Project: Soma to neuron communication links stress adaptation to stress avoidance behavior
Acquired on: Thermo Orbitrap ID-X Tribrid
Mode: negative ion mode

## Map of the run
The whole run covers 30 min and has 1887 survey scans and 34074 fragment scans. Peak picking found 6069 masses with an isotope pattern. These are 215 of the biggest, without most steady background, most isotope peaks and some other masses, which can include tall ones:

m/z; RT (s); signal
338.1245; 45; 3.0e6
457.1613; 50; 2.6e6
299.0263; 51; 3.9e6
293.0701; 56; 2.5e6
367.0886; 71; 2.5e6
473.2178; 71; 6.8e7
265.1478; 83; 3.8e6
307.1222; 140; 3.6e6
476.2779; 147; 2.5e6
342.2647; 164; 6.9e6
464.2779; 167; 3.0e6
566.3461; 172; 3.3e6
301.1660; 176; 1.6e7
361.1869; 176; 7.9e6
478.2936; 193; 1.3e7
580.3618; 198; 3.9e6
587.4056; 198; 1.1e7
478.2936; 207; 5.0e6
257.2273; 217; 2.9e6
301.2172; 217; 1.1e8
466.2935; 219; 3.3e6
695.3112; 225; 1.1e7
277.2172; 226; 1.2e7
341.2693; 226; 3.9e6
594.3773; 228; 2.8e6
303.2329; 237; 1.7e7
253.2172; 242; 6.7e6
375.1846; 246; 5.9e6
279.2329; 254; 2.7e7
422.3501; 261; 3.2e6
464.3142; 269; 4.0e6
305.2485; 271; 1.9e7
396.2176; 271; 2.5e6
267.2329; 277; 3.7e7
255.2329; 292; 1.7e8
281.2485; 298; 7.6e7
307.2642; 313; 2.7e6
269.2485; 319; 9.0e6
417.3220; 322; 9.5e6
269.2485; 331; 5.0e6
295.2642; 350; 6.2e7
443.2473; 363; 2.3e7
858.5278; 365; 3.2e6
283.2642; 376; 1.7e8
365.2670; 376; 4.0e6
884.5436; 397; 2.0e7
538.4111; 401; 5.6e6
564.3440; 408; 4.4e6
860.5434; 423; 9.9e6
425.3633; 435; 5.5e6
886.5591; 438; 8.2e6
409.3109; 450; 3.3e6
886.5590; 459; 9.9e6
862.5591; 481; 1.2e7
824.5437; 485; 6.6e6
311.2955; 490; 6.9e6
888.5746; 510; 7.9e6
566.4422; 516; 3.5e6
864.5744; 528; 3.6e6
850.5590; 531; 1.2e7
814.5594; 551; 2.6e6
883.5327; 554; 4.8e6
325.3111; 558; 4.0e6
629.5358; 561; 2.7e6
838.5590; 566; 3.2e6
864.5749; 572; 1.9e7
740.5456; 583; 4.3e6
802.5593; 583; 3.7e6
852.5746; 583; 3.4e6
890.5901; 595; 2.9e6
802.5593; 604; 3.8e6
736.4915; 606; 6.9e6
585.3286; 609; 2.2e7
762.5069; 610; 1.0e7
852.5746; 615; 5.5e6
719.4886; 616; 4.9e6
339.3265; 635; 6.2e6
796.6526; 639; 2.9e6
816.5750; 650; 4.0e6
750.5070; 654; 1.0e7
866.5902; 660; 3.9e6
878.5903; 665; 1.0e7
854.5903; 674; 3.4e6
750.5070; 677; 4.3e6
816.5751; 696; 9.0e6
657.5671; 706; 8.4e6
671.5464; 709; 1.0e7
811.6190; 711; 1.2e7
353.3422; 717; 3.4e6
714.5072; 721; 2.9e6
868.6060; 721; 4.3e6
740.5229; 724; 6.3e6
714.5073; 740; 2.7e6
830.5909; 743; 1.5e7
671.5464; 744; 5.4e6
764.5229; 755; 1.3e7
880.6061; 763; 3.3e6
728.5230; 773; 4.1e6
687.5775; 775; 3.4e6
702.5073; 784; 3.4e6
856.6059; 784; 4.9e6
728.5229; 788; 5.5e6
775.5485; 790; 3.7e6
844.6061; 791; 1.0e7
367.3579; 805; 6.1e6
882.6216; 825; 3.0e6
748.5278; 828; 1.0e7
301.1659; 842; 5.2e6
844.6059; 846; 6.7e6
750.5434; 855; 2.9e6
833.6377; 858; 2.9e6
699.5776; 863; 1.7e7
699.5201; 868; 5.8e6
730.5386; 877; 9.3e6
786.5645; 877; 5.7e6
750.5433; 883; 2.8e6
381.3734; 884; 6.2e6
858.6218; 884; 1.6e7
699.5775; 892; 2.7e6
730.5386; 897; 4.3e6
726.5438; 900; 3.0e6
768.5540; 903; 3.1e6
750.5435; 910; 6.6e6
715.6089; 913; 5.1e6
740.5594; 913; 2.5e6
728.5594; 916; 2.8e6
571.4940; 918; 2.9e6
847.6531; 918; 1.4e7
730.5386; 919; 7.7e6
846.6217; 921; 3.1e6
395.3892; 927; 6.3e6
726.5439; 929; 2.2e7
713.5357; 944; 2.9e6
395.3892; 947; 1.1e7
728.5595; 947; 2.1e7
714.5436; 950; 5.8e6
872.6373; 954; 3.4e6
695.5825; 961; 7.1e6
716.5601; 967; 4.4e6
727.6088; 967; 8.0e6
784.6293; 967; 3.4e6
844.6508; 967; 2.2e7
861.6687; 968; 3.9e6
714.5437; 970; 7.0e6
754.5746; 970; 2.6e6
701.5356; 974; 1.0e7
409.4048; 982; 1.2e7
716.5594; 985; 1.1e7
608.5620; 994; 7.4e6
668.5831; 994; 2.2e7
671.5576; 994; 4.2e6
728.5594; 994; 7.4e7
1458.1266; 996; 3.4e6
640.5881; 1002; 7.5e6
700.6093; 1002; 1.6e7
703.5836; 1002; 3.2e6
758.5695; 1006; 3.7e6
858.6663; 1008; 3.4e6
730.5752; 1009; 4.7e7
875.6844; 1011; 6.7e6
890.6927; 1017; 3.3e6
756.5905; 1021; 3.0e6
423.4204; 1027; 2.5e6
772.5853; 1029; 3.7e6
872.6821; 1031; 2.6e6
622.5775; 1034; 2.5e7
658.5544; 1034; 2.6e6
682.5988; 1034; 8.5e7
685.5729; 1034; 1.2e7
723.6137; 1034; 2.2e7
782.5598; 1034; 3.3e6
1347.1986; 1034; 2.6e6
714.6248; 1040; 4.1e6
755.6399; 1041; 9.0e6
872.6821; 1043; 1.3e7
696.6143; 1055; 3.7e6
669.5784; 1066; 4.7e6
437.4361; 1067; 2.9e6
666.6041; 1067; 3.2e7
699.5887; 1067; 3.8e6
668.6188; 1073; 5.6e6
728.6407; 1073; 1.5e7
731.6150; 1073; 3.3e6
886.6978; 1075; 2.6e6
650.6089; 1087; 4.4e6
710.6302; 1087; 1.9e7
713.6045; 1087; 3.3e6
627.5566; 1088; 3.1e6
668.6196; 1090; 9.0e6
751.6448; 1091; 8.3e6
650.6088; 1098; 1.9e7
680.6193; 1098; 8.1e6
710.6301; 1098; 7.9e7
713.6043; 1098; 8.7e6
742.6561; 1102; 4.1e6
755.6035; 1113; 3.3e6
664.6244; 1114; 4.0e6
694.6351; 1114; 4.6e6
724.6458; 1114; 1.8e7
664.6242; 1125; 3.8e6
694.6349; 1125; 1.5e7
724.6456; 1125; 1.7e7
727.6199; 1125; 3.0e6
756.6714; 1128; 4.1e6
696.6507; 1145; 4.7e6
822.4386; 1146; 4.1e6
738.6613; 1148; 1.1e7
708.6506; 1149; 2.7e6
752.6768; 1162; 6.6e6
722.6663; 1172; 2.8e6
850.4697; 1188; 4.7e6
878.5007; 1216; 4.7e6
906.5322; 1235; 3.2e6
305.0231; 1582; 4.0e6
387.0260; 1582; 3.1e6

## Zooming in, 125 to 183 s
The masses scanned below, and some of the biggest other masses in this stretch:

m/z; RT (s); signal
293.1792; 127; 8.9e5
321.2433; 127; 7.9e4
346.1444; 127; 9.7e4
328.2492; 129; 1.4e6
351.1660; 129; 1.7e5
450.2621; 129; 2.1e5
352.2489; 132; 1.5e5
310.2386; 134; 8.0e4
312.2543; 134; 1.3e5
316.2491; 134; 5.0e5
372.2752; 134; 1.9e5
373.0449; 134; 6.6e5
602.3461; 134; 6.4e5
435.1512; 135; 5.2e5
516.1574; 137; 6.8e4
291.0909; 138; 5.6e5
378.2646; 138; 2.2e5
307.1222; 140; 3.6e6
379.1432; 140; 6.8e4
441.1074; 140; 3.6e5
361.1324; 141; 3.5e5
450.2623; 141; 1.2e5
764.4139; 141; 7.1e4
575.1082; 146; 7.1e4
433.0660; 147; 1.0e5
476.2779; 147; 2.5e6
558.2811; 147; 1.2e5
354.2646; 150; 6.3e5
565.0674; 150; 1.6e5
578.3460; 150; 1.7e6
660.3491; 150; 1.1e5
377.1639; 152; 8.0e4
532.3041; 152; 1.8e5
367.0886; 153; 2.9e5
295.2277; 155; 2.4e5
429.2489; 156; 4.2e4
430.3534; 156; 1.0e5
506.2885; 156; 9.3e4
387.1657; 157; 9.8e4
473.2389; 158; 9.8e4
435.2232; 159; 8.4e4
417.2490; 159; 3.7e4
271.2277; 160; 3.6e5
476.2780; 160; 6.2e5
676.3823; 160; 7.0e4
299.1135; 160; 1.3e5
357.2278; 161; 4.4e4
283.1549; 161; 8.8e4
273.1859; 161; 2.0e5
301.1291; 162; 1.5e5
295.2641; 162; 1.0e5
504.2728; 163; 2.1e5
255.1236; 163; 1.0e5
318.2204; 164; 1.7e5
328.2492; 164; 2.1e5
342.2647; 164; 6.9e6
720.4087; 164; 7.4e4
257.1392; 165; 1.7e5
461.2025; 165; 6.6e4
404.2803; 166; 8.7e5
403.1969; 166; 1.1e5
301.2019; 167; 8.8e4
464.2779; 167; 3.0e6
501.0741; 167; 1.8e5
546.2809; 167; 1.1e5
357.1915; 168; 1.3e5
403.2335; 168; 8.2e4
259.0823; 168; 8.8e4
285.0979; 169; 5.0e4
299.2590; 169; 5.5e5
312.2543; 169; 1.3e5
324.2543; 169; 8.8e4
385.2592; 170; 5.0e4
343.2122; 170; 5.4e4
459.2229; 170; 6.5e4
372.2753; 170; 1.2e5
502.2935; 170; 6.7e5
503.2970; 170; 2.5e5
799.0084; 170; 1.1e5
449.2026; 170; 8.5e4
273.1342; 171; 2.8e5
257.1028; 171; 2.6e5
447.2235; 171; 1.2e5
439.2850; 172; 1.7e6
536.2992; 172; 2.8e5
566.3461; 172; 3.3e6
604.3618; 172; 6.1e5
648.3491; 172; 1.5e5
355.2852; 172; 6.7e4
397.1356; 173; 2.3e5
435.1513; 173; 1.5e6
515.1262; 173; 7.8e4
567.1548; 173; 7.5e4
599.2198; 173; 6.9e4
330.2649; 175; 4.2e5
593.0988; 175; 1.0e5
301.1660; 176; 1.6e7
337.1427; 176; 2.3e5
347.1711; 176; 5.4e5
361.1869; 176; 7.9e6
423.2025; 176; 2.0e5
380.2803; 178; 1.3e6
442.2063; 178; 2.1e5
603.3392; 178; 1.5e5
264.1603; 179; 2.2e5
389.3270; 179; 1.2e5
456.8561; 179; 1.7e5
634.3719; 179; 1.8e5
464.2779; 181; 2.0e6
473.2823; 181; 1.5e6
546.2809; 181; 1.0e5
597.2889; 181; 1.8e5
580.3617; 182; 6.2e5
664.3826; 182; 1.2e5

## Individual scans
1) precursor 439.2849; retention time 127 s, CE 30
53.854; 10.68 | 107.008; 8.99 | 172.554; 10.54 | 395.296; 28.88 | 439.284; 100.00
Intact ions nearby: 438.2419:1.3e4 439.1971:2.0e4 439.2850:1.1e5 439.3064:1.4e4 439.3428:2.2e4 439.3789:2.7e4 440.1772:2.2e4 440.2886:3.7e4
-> The ion is C28H39O4-. This scan alone may not settle the call.

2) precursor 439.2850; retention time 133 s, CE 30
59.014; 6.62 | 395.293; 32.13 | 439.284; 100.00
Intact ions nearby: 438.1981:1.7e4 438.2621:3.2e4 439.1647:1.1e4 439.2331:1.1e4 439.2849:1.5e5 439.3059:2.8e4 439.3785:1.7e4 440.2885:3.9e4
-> The ion is C28H39O4-. This scan alone may not settle the call.

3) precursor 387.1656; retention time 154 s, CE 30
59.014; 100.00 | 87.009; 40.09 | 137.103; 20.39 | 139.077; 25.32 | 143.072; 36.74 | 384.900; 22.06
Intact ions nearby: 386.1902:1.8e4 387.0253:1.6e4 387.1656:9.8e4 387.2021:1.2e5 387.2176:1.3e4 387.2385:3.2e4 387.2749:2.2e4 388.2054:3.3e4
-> The ion is C18H27O9-. Estimated probability 0.99.
Annotated peaks: m/z 59.014 C2H3O2- | m/z 87.009 C3H3O3- | m/z 139.077 C8H11O2- | m/z 143.072 C7H11O3-

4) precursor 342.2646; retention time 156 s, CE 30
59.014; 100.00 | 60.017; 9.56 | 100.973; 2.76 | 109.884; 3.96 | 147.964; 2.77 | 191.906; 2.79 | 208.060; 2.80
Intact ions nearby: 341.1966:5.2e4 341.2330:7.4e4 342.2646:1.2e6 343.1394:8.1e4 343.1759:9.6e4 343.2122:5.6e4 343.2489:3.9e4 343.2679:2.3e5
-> The ion is C19H36NO4-. Estimated probability 0.92.
Annotated peaks: m/z 59.014 C2H3O2-

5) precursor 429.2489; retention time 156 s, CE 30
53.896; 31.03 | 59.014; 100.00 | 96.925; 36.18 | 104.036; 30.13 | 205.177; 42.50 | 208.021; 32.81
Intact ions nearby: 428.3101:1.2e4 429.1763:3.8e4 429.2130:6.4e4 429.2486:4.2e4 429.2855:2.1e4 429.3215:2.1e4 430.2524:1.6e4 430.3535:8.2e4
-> Tentative composition C22H37O8-. This scan alone may not settle the call. Some main peaks are unassigned, so the spectrum may be mixed. The spectrum may be mixed.

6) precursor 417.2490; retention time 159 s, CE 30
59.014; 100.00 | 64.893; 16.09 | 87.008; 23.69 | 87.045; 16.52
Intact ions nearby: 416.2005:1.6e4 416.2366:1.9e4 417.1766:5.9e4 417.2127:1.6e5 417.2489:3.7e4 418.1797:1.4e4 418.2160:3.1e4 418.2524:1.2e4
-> The ion is C21H37O8-. This scan alone may not settle the call. Estimated probability 0.93. The spectrum may be mixed.
Annotated peaks: m/z 59.014 C2H3O2- | m/z 87.008 C3H3O3- | m/z 87.045 C4H7O2-

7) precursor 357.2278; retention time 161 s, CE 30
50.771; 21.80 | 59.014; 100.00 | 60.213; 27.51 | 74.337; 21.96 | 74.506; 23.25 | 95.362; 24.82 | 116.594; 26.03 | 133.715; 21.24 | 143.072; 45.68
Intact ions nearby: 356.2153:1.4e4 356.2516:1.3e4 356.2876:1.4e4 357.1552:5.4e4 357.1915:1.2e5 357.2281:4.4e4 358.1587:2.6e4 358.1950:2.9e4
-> Tentative composition C19H33O6-. The spectrum may be mixed.

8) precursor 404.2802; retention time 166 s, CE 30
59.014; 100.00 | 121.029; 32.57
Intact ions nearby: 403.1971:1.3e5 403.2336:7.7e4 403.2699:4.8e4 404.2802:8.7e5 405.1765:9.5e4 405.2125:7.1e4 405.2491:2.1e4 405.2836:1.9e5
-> The ion is C24H38NO4-. Estimated probability 0.94.
Annotated peaks: m/z 59.014 C2H3O2- | m/z 121.029 C7H5O2-

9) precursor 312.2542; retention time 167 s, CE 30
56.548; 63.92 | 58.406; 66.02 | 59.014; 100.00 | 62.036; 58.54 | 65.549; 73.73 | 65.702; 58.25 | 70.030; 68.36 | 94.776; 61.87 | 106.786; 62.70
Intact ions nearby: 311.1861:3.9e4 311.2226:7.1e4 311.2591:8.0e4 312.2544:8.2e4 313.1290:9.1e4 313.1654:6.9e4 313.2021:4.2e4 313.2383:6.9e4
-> Tentative composition C18H34NO3-. Some main peaks are unassigned, so the spectrum may be mixed.

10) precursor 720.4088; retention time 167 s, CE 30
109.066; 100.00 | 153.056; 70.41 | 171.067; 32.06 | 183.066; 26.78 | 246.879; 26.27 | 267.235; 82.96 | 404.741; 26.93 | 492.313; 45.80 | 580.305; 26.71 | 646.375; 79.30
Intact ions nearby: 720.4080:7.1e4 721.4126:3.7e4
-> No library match. No formula scored well.

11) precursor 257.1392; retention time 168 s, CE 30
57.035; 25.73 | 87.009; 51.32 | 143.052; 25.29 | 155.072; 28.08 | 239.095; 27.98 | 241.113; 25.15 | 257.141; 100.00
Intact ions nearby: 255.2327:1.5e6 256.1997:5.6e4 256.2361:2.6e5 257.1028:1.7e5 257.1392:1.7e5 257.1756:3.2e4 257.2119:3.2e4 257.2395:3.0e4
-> The ion is C13H21O5-. This scan alone may not settle the call. Estimated probability 0.96. The spectrum may be mixed.
Annotated peaks: m/z 57.035 C3H5O- | m/z 87.009 C3H3O3- | m/z 155.072 C8H11O3- | m/z 257.141 precursor

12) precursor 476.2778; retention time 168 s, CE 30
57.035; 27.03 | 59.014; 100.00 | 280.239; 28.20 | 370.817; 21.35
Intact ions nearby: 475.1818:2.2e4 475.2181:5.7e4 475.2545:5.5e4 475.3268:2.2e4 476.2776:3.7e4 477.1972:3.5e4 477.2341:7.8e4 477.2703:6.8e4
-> Tentatively the lipid LPE 18:2 (C23H44NO7P, [M-H]-). This scan alone may not settle the call. Estimated probability 0.67.
Annotated peaks: m/z 57.035 C3H5O- | m/z 59.014 C2H3O2-

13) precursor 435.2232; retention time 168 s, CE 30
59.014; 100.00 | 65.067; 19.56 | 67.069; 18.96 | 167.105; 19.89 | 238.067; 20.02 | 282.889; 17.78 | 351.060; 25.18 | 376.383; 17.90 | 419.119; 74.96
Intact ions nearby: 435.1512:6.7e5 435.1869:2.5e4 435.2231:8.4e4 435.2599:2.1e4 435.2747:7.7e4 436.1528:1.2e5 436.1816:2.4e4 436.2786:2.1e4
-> Tentative composition C20H35O10-. This scan alone may not settle the call. The spectrum may be mixed.

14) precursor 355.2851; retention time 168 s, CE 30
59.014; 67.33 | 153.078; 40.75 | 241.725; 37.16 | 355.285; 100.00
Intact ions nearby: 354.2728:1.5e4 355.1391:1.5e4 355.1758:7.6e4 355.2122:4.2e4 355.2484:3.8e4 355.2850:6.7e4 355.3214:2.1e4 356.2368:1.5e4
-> The ion is C21H39O4-. The spectrum may be mixed.

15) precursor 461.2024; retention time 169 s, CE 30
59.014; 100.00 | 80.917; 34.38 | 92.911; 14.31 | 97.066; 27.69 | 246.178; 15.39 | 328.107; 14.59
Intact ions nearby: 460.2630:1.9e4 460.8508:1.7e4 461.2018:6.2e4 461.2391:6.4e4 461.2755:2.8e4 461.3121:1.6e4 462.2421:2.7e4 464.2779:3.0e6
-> Tentative composition C21H33O11-. This scan alone may not settle the call. Estimated probability 0.89. The spectrum may be mixed.
Annotated peaks: m/z 59.014 C2H3O2- | m/z 97.066 C6H9O-

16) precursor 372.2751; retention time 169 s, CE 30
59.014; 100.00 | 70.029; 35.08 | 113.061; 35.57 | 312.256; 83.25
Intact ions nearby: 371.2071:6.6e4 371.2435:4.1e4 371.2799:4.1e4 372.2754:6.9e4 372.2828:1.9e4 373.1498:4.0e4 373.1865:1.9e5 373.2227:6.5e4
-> The ion is C20H38NO5-. Estimated probability 0.96.
Annotated peaks: m/z 59.014 C2H3O2- | m/z 70.029 C3H4NO- | m/z 113.061 C6H9O2-

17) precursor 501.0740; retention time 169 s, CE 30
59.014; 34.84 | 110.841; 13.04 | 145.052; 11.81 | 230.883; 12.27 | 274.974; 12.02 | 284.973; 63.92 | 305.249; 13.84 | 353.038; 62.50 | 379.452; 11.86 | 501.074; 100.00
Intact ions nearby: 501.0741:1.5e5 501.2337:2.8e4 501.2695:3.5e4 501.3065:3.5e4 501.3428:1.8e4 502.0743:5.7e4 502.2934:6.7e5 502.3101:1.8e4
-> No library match. No formula scored well.

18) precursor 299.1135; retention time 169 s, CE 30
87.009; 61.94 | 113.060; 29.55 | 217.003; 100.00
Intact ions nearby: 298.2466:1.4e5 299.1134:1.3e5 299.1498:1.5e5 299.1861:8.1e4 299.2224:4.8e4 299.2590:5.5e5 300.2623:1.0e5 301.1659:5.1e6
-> Tentative composition C14H19O7-. This scan alone may not settle the call. The spectrum may be mixed.

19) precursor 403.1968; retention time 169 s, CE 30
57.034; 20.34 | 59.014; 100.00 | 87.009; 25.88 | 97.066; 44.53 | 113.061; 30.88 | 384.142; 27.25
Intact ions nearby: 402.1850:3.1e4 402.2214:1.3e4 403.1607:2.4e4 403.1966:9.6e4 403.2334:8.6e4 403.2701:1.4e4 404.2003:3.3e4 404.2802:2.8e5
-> The ion is C19H31O9-. Estimated probability 0.99.
Annotated peaks: m/z 57.034 C3H5O- | m/z 59.014 C2H3O2- | m/z 87.009 C3H3O3- | m/z 97.066 C6H9O- | m/z 113.061 C6H9O2-

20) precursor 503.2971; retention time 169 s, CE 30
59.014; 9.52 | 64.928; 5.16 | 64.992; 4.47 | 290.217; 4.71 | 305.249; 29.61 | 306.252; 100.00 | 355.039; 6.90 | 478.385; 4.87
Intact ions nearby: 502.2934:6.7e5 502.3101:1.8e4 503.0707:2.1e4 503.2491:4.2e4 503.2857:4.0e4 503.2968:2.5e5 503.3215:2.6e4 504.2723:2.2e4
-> The ion is C25H45NO7P-. The selected precursor is its M+1 isotope peak.

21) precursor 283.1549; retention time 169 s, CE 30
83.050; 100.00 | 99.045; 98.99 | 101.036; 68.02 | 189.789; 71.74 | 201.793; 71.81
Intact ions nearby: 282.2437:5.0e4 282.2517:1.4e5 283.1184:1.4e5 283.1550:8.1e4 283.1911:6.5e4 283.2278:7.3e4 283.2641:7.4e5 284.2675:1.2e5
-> The ion is C15H23O5-. The spectrum may be mixed.

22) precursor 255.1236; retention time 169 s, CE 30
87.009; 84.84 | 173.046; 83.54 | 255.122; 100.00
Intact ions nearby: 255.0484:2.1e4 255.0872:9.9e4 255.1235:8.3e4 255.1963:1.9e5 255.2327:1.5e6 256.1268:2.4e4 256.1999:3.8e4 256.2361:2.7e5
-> Tentative composition C13H19O5-. Estimated probability 0.83. The spectrum may be mixed.
Annotated peaks: m/z 87.009 C3H3O3- | m/z 173.046 C7H9O5- (C6H10 lost) | m/z 255.122 precursor

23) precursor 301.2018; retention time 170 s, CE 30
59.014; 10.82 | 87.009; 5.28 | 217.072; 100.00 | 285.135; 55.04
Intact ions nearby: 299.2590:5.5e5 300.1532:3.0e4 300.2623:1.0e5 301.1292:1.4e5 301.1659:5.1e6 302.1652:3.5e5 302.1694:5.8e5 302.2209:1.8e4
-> The ion is C16H29O5-. This scan alone may not settle the call. The spectrum may be mixed.

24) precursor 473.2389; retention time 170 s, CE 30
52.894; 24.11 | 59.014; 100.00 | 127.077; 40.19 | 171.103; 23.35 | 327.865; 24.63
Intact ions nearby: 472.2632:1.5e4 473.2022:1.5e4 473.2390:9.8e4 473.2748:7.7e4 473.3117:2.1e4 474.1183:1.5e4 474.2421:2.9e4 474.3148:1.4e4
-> Tentative composition C23H37O10-. This scan alone may not settle the call. Estimated probability 0.71. The spectrum may be mixed.
Annotated peaks: m/z 59.014 C2H3O2- | m/z 127.077 C7H11O2- | m/z 171.103 C9H15O3-

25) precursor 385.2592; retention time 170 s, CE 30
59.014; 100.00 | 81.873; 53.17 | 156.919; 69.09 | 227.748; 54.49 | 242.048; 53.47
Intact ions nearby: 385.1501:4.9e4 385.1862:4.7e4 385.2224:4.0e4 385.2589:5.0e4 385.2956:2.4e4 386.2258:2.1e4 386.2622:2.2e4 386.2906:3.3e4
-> Tentative composition C21H37O6-. Some main peaks are unassigned, so the spectrum may be mixed. The spectrum may be mixed.

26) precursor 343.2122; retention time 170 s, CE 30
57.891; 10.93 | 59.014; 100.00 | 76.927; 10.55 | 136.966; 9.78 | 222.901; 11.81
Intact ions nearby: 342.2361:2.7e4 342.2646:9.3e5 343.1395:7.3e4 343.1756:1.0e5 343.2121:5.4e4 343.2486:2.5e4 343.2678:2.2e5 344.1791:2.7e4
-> The ion is C18H31O6-. Estimated probability 0.93.
Annotated peaks: m/z 59.014 C2H3O2-

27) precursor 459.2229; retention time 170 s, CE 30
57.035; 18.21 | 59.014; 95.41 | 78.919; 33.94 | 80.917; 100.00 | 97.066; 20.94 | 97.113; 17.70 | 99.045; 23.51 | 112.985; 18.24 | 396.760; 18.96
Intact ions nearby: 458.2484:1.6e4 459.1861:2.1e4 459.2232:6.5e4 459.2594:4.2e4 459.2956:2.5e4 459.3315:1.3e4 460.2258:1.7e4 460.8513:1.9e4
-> Tentative composition C22H35O10-. This ion alone may not settle the call. Some main peaks are unassigned, so the spectrum may be mixed. The spectrum may be mixed.

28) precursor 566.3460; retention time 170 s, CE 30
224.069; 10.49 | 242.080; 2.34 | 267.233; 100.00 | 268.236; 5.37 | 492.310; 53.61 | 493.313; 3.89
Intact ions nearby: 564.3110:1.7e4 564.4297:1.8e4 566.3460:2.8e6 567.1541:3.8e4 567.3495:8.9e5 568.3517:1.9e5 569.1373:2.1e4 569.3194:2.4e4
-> The ion is C27H53NO9P-. Estimated probability 1.00. Likely class: Glycerophospholipids.
Annotated peaks: m/z 224.069 C7H15NO5P- | m/z 267.233 C17H31O2- | m/z 492.310 C24H47NO7P- (C3H6O2 lost)

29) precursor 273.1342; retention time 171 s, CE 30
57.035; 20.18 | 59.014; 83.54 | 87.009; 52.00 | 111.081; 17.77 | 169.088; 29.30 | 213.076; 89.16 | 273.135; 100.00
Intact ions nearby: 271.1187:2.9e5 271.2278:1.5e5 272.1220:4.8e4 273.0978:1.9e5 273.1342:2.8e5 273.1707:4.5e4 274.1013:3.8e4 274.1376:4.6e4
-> The ion is C13H21O6-. Estimated probability 1.00.
Annotated peaks: m/z 57.035 C3H5O- | m/z 59.014 C2H3O2- | m/z 87.009 C3H3O3- | m/z 111.081 C7H11O- | m/z 273.135 precursor

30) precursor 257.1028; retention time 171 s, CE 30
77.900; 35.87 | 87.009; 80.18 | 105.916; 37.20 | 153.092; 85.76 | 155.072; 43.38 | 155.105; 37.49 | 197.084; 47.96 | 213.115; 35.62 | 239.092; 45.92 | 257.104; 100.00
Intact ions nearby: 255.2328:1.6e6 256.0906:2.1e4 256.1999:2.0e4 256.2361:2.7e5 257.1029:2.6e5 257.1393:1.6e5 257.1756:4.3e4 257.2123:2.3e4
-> Tentative composition C12H17O6-. Estimated probability 0.69.
Annotated peaks: m/z 87.009 C3H3O3- | m/z 153.092 C9H13O2- | m/z 155.072 C8H11O3- | m/z 239.092 C12H15O5- (H2O lost) | m/z 257.104 precursor

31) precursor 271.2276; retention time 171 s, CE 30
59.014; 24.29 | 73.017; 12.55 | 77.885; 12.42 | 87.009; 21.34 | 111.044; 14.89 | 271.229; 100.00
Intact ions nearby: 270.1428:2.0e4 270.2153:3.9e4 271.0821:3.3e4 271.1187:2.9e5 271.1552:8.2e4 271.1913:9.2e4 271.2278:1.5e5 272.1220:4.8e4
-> Tentatively 3-Hydroxyhexadecanoic acid, CCCCCCCCCCCCCC(O)CC(=O)O or a related isomer (C16H32O3, [M-H]-). Estimated probability 0.54. The spectrum may be mixed.
Annotated peaks: m/z 59.014 C2H3O2- | m/z 87.009 C3H3O3- | m/z 271.229 precursor

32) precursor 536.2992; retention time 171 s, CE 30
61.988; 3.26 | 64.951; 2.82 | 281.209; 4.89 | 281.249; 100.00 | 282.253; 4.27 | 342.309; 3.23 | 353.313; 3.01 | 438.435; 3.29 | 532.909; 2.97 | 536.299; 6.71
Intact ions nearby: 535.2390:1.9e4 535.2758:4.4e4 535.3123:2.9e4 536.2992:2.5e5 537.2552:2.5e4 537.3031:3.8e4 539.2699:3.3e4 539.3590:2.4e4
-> Tentatively the lipid LPE 18:2 (C23H44NO7P, [M+CH3COO]-). This ion alone may not settle the call. Estimated probability 0.54.
Annotated peaks: m/z 281.249 C18H33O2- | m/z 536.299 precursor

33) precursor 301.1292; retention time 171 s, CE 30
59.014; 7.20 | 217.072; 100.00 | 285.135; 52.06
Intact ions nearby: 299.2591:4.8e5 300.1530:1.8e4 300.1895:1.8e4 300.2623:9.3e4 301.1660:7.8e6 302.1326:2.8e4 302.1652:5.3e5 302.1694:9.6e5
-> Tentative composition C14H21O7-. This scan alone may not settle the call. Estimated probability 0.88. The spectrum may be mixed.
Annotated peaks: m/z 59.014 C2H3O2- | m/z 217.072 C9H13O6- (C5H8O lost)

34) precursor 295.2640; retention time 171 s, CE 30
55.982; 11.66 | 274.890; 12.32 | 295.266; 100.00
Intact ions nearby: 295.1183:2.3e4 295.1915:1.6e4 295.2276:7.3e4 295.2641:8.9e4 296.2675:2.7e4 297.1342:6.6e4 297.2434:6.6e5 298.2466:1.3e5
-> The ion is C19H35O2-. This scan alone may not settle the call. The spectrum may be mixed.

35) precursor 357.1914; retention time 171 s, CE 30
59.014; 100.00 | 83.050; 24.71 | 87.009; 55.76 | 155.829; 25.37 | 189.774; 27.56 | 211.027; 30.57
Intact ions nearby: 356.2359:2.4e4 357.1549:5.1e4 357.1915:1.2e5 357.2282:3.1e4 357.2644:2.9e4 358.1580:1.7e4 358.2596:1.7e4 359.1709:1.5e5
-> The ion is C18H29O7-. This scan alone may not settle the call. Estimated probability 0.95.
Annotated peaks: m/z 59.014 C2H3O2- | m/z 83.050 C5H7O- | m/z 87.009 C3H3O3-

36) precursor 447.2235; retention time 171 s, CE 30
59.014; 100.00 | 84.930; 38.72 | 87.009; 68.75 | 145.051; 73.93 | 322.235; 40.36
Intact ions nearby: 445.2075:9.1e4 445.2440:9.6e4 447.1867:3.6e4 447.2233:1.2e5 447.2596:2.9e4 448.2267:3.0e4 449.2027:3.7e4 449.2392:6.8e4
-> The ion is C21H35O10-. This scan alone may not settle the call. Estimated probability 0.94.
Annotated peaks: m/z 59.014 C2H3O2- | m/z 87.009 C3H3O3- | m/z 145.051 C6H9O4-

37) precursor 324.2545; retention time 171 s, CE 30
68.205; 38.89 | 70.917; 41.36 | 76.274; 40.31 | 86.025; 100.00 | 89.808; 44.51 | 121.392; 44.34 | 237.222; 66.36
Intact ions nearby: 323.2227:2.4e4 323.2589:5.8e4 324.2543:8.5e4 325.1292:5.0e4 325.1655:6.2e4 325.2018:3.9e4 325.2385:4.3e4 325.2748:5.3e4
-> Tentative composition C19H34NO3-. Some main peaks are unassigned, so the spectrum may be mixed.

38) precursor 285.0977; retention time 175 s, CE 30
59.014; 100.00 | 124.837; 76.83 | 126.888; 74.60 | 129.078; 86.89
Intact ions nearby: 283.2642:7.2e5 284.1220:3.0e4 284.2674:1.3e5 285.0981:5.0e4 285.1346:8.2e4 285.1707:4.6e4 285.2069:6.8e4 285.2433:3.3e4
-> Tentative composition C13H17O7-. The spectrum may be mixed.

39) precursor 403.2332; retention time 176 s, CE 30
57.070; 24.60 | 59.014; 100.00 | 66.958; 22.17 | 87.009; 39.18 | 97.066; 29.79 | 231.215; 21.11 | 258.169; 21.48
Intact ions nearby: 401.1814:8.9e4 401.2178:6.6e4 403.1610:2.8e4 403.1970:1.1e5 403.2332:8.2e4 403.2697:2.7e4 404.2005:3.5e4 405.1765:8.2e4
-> The ion is C20H35O8-. Estimated probability 0.97.
Annotated peaks: m/z 59.014 C2H3O2- | m/z 87.009 C3H3O3- | m/z 97.066 C6H9O-

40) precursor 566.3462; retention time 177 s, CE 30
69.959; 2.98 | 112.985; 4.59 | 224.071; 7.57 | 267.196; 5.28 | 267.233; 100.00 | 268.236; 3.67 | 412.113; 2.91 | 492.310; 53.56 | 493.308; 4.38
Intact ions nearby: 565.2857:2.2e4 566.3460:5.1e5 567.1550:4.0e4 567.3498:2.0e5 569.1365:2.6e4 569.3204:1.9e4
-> The ion is C27H53NO9P-. Estimated probability 1.00. Likely class: Glycerophospholipids.
Annotated peaks: m/z 224.071 C14H10NO2- | m/z 267.196 C16H27O3- | m/z 267.233 C17H31O2- | m/z 492.310 C24H47NO7P- (C3H6O2 lost)

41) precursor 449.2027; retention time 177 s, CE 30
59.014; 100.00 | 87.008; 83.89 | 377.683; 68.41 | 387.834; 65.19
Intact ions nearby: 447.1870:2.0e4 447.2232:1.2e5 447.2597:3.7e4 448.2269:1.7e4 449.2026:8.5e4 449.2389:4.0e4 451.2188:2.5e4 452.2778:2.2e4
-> The ion is C20H33O11-. This ion alone may not settle the call. Estimated probability 0.91.
Annotated peaks: m/z 59.014 C2H3O2- | m/z 87.008 C3H3O3-

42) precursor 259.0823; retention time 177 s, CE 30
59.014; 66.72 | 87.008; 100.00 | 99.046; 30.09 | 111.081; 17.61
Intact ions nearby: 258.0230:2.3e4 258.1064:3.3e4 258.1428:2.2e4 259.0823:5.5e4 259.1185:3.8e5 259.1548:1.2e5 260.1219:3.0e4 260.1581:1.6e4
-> The ion is C11H15O7-. Estimated probability 0.99.
Annotated peaks: m/z 59.014 C2H3O2- | m/z 87.008 C3H3O3- | m/z 99.046 C5H7O2- | m/z 111.081 C7H11O-

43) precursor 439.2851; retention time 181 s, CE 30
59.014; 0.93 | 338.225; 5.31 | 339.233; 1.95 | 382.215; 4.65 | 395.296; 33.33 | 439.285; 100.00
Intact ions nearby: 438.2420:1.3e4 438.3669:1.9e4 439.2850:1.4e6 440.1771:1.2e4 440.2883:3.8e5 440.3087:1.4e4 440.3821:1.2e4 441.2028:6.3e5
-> Likely formula C28H40O4 ([M-H]-, ion C28H39O4-). Estimated probability 0.89.
Annotated peaks: m/z 338.225 C23H30O2-• | m/z 339.233 C23H31O2- | m/z 382.215 C24H30O4-• | m/z 395.296 C27H39O2- (CO2 lost) | m/z 439.285 precursor

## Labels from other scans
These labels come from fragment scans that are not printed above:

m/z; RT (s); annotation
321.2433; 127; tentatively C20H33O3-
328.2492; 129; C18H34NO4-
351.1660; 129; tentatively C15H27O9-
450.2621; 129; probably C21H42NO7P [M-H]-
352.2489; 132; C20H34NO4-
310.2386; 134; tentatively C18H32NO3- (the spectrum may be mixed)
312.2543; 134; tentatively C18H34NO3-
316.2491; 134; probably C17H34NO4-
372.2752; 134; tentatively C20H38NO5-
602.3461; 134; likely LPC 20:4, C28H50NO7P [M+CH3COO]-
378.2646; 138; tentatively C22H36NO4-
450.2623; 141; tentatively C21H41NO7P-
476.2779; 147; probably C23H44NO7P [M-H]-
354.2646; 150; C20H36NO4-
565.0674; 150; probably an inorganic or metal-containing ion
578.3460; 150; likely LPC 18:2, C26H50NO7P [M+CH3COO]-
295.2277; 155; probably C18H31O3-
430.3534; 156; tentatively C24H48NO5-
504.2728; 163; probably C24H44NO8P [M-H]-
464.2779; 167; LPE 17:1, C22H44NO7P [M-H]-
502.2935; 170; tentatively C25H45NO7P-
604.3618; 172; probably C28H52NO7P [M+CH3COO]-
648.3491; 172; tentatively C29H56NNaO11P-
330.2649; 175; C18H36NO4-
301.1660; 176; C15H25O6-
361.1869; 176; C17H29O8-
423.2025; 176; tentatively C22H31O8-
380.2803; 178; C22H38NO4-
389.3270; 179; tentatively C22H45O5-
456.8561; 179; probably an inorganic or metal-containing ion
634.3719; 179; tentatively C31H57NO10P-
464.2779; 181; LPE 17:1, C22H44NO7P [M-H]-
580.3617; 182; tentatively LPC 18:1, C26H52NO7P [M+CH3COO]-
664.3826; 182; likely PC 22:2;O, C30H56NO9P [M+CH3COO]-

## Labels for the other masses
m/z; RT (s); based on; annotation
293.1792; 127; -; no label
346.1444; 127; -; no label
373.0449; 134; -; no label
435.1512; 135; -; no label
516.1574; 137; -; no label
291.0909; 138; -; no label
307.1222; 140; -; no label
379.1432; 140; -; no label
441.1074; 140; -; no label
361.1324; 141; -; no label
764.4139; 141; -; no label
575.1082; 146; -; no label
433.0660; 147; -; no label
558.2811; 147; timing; probably [M-H+CH3COONa]- of the molecule that gives 476.2779 (C23H44NO7P)
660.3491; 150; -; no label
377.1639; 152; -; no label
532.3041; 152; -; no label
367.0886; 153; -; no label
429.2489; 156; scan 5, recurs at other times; tentatively C22H37O8- (the spectrum may be mixed) (perhaps background, or a peak's tail)
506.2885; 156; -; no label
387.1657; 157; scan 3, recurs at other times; C18H27O9- (perhaps background, or a peak's tail)
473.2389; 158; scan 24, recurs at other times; tentatively C23H37O10- (the spectrum may be mixed) (perhaps background, or a peak's tail)
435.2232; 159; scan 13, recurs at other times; tentatively C20H35O10- (the spectrum may be mixed) (perhaps background, or a peak's tail)
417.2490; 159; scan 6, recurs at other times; probably C21H37O8- (the spectrum may be mixed) (perhaps background, or a peak's tail)
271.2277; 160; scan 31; tentatively 3-Hydroxyhexadecanoic acid or an isomer, C16H32O3 [M-H]- (the spectrum may be mixed)
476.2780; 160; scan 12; tentatively LPE 18:2, C23H44NO7P [M-H]-
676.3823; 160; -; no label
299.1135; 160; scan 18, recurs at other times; tentatively C14H19O7- (the spectrum may be mixed) (perhaps background, or a peak's tail)
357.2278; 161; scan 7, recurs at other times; tentatively C19H33O6- (the spectrum may be mixed) (perhaps background, or a peak's tail)
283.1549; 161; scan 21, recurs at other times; probably C15H23O5- (the spectrum may be mixed) (perhaps background, or a peak's tail)
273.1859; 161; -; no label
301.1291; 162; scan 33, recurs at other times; tentatively C14H21O7- (the spectrum may be mixed) (perhaps background, or a peak's tail)
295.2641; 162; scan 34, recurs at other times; probably C19H35O2- (the spectrum may be mixed) (perhaps background, or a peak's tail)
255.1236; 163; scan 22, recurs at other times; tentatively C13H19O5- (the spectrum may be mixed) (perhaps background, or a peak's tail)
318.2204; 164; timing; probably [M+Cl]- of the molecule that gives 342.2647 (C17H33NO2)
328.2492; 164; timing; probably [M+HCOO]- of the molecule that gives 342.2647 (C17H33NO2)
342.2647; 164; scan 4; C19H36NO4-, which with 328.2492 and 318.2204 fits [M+CH3COO]- of C17H33NO2
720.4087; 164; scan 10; no label
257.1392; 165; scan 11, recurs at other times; probably C13H21O5- (the spectrum may be mixed) (perhaps background, or a peak's tail)
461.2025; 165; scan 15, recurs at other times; tentatively C21H33O11- (the spectrum may be mixed) (perhaps background, or a peak's tail)
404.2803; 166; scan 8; C24H38NO4-
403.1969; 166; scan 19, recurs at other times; C19H31O9- (perhaps background, or a peak's tail)
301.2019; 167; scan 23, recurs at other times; probably C16H29O5- (the spectrum may be mixed) (perhaps background, or a peak's tail)
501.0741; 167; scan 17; no label
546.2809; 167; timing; probably [M-H+CH3COONa]- of the molecule that gives 464.2779 (LPE 17:1)
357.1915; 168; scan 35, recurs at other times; probably C18H29O7- (perhaps background, or a peak's tail)
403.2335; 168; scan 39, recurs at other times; C20H35O8- (perhaps background, or a peak's tail)
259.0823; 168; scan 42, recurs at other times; C11H15O7- (perhaps background, or a peak's tail)
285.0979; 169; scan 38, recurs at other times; tentatively C13H17O7- (the spectrum may be mixed) (perhaps background, or a peak's tail)
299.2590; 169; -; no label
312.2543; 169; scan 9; tentatively C18H34NO3- (the spectrum may be mixed)
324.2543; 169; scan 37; tentatively C19H34NO3- (the spectrum may be mixed)
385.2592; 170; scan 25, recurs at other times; tentatively C21H37O6- (the spectrum may be mixed) (perhaps background, or a peak's tail)
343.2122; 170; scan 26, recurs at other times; C18H31O6- (perhaps background, or a peak's tail)
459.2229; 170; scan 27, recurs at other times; tentatively C22H35O10- (the spectrum may be mixed) (perhaps background, or a peak's tail)
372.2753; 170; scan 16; C20H38NO5-
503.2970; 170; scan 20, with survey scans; probably an isotope peak of 502.2935
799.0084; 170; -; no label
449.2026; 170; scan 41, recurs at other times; probably C20H33O11- (perhaps background, or a peak's tail)
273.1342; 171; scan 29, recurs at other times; C13H21O6- (perhaps background, or a peak's tail)
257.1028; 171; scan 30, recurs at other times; tentatively C12H17O6- (perhaps background, or a peak's tail)
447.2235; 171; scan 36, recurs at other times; probably C21H35O10- (perhaps background, or a peak's tail)
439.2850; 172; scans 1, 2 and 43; probably C28H40O4 [M-H]-
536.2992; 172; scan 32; tentatively LPE 18:2, C23H44NO7P [M+CH3COO]-
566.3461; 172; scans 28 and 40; C27H53NO9P-
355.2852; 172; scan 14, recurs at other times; probably C21H39O4- (the spectrum may be mixed) (perhaps background, or a peak's tail)
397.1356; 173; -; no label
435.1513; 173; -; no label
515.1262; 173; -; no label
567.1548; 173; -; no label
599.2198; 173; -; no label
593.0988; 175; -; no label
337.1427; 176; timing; probably [M+Cl]- of the molecule that gives 301.1660 (C15H26O6)
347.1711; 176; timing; probably [M+HCOO]- of the molecule that gives 301.1660 (C15H26O6)
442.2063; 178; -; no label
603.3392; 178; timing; probably [2M-H]- of the molecule that gives 301.1660 (C15H26O6)
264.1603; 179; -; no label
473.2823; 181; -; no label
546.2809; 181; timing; probably [M-H+CH3COONa]- of the molecule that gives 464.2779 (LPE 17:1)
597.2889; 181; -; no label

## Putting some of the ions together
- At 147 s, 2 masses probably come from one molecule, C23H44NO7P: 476.2779 [M-H]- and 558.2811 [M-H+CH3COONa]-.
- At 164 s, 3 masses probably come from one molecule, C17H33NO2: 342.2647 [M+CH3COO]-, 328.2492 [M+HCOO]- and 318.2204 [M+Cl]-.
- At 167 s, 2 masses probably come from one molecule, LPE 17:1 (C22H44NO7P): 464.2779 [M-H]- and 546.2809 [M-H+CH3COONa]-.
- At 176 s, 4 masses probably come from one molecule, C15H26O6: 301.1660 [M-H]-, 347.1711 [M+HCOO]-, 337.1427 [M+Cl]- and 603.3392 [2M-H]-.
- At 181 s, 2 masses probably come from one molecule, LPE 17:1 (C22H44NO7P): 464.2779 [M-H]- and 546.2809 [M-H+CH3COONa]-.